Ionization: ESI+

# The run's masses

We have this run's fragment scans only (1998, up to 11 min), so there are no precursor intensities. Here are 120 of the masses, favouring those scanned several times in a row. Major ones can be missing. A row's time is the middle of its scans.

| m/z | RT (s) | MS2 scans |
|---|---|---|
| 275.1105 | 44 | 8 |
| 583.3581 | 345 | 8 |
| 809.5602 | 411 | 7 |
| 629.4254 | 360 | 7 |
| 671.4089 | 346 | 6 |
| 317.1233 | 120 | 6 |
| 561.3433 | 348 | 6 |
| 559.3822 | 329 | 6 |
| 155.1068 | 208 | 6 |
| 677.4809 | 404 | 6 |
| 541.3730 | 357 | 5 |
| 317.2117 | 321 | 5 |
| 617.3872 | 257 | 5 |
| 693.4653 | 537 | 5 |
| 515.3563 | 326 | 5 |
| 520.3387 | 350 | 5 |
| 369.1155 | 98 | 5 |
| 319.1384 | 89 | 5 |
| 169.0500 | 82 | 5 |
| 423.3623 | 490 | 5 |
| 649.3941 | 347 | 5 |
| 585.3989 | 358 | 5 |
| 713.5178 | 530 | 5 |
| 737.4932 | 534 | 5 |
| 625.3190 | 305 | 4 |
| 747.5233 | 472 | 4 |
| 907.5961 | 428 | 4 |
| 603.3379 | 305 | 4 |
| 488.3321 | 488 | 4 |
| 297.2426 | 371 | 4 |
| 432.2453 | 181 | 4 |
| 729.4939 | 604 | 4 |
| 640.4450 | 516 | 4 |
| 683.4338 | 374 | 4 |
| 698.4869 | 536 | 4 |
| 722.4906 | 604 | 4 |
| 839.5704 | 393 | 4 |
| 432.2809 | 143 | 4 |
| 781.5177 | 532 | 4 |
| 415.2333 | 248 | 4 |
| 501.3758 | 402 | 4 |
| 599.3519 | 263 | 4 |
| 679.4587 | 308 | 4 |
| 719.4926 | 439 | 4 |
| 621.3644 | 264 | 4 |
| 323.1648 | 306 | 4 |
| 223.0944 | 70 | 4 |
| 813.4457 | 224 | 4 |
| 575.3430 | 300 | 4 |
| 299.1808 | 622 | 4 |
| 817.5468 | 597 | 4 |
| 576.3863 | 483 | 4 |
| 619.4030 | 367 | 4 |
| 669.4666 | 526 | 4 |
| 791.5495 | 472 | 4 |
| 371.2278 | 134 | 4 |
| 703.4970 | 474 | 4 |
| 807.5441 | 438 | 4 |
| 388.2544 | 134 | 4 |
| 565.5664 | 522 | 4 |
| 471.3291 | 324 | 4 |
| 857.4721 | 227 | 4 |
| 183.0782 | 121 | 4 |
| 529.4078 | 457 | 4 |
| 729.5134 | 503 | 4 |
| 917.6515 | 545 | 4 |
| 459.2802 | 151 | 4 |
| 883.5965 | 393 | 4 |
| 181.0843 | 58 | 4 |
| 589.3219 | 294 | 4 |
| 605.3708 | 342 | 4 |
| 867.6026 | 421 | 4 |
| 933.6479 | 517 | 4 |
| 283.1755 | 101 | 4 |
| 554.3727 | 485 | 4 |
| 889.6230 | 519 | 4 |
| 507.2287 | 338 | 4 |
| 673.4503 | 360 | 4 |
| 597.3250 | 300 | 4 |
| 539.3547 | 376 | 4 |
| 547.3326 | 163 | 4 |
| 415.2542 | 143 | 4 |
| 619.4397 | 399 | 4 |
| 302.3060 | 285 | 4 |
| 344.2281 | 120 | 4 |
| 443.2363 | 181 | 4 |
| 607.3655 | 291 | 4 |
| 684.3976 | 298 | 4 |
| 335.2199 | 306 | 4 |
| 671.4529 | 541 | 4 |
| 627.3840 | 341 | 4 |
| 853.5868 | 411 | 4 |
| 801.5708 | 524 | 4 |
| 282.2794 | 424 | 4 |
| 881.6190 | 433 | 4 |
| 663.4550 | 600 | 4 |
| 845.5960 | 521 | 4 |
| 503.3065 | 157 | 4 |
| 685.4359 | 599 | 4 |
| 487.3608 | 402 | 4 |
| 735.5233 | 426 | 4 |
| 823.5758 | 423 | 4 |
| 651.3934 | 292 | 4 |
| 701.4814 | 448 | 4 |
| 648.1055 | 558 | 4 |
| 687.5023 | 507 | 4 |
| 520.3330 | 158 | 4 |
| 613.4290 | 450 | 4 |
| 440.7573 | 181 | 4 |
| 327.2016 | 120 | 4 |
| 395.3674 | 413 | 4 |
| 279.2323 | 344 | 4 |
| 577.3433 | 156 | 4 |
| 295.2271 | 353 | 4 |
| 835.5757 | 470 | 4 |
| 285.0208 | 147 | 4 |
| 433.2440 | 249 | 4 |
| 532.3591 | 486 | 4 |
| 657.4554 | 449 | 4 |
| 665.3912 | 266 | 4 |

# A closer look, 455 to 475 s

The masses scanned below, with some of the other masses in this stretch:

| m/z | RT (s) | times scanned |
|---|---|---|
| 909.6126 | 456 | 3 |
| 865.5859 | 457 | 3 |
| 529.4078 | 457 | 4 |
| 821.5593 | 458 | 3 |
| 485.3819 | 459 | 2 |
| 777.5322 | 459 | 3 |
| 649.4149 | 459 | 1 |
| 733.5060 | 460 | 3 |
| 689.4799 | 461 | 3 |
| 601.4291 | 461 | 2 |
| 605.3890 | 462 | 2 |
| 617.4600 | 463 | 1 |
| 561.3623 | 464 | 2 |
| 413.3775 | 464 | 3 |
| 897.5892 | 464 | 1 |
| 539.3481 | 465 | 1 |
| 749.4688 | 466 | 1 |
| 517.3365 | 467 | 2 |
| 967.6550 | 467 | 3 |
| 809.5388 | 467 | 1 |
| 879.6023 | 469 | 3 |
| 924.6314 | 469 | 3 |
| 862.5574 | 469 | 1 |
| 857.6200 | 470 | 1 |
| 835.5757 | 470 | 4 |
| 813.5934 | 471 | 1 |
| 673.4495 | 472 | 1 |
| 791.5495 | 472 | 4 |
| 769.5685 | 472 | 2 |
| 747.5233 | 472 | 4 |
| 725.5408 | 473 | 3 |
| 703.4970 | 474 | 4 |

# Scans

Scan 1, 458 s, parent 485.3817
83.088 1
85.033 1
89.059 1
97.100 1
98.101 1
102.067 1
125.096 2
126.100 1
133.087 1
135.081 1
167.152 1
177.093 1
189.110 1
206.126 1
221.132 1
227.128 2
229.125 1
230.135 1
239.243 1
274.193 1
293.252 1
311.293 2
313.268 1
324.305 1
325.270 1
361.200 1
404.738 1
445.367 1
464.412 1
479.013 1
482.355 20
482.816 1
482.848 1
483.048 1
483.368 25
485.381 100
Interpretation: Ion formula probably C26H54NaO6+. A better scan would help confirm this.

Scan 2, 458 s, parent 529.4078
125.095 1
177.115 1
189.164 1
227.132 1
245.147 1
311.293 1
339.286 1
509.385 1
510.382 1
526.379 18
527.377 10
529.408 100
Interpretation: Ion formula probably C28H58NaO7+. This ion alone may not settle the call.

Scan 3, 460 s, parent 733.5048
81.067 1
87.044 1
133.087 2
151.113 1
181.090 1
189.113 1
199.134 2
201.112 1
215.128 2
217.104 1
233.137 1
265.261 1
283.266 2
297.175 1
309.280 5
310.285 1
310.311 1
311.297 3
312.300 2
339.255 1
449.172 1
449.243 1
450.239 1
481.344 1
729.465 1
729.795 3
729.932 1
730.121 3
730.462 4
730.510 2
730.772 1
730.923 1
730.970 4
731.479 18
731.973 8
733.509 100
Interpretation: Small ions: 87.044 C4H7O2+.

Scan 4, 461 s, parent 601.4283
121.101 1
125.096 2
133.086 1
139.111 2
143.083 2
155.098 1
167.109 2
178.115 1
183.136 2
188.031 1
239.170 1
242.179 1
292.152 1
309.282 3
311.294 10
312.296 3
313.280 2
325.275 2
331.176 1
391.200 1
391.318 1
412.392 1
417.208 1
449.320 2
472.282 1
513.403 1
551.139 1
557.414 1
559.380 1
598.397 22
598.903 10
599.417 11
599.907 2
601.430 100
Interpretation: Small ions: 121.101 C9H13+.

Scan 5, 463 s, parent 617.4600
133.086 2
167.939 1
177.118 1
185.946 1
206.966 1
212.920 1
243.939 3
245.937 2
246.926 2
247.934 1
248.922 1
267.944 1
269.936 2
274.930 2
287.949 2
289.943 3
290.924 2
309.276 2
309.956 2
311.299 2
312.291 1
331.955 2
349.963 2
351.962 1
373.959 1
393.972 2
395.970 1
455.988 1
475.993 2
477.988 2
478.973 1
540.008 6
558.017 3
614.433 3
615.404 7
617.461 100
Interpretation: Ion formula probably C32H66NaO9+. This ion alone may not settle the call.

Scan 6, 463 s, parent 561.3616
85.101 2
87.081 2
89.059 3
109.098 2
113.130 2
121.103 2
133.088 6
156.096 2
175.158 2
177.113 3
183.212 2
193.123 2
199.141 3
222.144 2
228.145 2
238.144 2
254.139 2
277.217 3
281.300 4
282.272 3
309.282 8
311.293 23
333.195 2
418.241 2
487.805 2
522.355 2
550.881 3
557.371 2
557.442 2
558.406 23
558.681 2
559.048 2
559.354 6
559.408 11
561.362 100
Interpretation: Small ions: 87.081 C5H11O+, 85.101 C6H13+.

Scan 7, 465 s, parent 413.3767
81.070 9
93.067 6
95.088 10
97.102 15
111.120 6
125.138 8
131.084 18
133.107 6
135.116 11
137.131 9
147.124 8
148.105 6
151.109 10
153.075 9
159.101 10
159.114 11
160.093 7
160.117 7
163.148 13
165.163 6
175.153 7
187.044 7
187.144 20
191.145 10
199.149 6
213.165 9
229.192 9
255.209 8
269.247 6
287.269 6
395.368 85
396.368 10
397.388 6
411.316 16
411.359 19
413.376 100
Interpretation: Tentative formulas, best first: C29H49O+, score 0.37. Losses from the precursor: H2O to 395.368. Small ions: 163.148 C12H19+, 151.109 C5H15N2O3+, 147.124 C5H15N4O+, 81.070 C6H9+.

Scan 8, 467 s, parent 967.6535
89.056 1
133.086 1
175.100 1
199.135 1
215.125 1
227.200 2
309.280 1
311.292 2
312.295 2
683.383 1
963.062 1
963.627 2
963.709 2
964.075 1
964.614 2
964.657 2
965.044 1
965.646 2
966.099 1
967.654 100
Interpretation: Ion formula probably C48H96NaO17+. This ion alone may not settle the call.

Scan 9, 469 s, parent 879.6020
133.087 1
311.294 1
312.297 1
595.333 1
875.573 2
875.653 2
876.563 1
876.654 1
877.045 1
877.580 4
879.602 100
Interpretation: Ion formula probably C44H88NaO15+. This ion alone may not settle the call.

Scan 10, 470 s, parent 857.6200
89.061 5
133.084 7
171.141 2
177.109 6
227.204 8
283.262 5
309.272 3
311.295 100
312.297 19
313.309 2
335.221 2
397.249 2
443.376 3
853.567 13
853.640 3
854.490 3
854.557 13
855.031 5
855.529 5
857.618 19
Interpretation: Ion formula probably C44H89O15+. This ion alone may not settle the call.
Annotated peaks: m/z 89.061 C4H9O2+ | m/z 311.295 C20H39O2+ | m/z 857.618 C44H89O15+ precursor

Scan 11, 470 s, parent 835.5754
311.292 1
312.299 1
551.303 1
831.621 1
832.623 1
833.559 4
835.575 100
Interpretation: Ion formula probably C42H84NaO14+. This ion alone may not settle the call.

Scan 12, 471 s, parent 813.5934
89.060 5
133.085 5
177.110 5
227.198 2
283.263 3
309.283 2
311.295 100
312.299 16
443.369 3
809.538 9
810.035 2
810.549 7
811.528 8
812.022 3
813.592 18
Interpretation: [M+H]+ of C42H84O14; a weak lead is CCCCCCCCCCCCCCCCCC(=O)OCCOCCOCCOCCOCCOCCOCCOCCOCCOCCOCCOCCO or something close to it. A better scan would help confirm this.
Annotated peaks: m/z 89.060 C4H9O2+ | m/z 311.295 C20H39O2+ | m/z 813.592 C42H85O14+ precursor

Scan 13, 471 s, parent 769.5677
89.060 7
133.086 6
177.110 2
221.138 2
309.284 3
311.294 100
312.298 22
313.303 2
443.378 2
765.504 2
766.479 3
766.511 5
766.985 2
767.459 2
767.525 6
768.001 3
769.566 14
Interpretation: C40H81O13+; most likely C40H80O13 as [M+H]+. No structure assigned. A better scan would help confirm this.
Annotated peaks: m/z 89.060 C4H9O2+ | m/z 311.294 C20H39O2+ | m/z 769.566 C40H81O13+ precursor
Possible structures for C40H80O13 [M+H]+ (probability): CCCCCCCCCCCCCCCCCC(=O)OCCOCCOCCOCCOCCOCCOCCOCCOCCOCCOCCO 0.38 | other 0.62

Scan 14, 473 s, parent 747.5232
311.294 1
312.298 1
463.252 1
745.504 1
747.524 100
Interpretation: [M+Na]+ of C38H76O12; a weak lead is CCCCCCCCCCCCCCCCCC(=O)OCCOCCOCCOCCOCCOCCOCCOCCOCCOCCO or something close to it.

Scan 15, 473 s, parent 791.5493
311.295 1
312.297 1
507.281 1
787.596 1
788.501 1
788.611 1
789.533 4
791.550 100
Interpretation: Appears at about the same time as scan 13, and together they fit one molecule, C40H80O13, as [M+H]+ there and [M+Na]+ here. The ion is then C40H80NaO13+.

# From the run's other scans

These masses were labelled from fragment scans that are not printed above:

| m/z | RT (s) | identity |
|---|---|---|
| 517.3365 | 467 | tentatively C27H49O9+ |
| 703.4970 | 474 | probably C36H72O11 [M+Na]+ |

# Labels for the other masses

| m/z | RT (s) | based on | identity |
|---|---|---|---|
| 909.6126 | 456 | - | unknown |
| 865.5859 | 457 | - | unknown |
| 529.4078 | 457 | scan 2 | tentatively C28H58NaO7+ |
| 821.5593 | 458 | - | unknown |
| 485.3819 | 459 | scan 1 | tentatively C26H54NaO6+ |
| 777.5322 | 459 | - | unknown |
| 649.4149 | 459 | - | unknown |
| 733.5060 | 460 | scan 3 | unknown |
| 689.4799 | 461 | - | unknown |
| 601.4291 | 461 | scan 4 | unknown |
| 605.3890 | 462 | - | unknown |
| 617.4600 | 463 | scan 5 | tentatively C32H66NaO9+ |
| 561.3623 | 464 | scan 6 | unknown |
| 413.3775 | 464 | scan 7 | unknown |
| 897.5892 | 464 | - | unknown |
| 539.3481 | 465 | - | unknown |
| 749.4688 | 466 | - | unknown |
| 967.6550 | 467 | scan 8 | tentatively C48H96NaO17+ |
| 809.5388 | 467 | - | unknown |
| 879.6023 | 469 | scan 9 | tentatively C44H88NaO15+ |
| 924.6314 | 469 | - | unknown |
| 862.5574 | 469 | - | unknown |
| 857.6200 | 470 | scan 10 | tentatively C44H89O15+ |
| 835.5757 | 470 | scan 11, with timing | probably [M+Na]+ of the molecule that gives 813.5934 (C42H84O14), usually a lab contaminant |
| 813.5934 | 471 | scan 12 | tentatively CCCCCCCCCCCCCCCCCC(=O)OCCOCCOCCOCCOCCOCCOCCOCCOCCOCCOCCOCCO or an isomer, C42H84O14 [M+H]+, usually a lab contaminant |
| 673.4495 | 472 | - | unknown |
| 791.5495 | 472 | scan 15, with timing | probably [M+Na]+ of the molecule that gives 769.5685 (C40H80O13) |
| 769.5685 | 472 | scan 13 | probably C40H80O13 [M+H]+ |
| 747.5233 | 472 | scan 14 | tentatively CCCCCCCCCCCCCCCCCC(=O)OCCOCCOCCOCCOCCOCCOCCOCCOCCOCCO or an isomer, C38H76O12 [M+Na]+, usually a lab contaminant |
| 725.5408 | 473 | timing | probably [M+H]+ of the molecule that gives 747.5233 (C38H76O12), usually a lab contaminant |

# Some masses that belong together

- At 471 s, 2 masses probably come from one molecule, tentatively CCCCCCCCCCCCCCCCCC(=O)OCCOCCOCCOCCOCCOCCOCCOCCOCCOCCOCCOCCO or an isomer (C42H84O14), usually a lab contaminant: 813.5934 [M+H]+ and 835.5757 [M+Na]+.
- At 472 s, 2 masses probably come from one molecule, C40H80O13: 769.5685 [M+H]+ and 791.5495 [M+Na]+.
- At 472 s, 2 masses probably come from one molecule, tentatively CCCCCCCCCCCCCCCCCC(=O)OCCOCCOCCOCCOCCOCCOCCOCCOCCOCCO or an isomer (C38H76O12), usually a lab contaminant: 747.5233 [M+Na]+ and 725.5408 [M+H]+.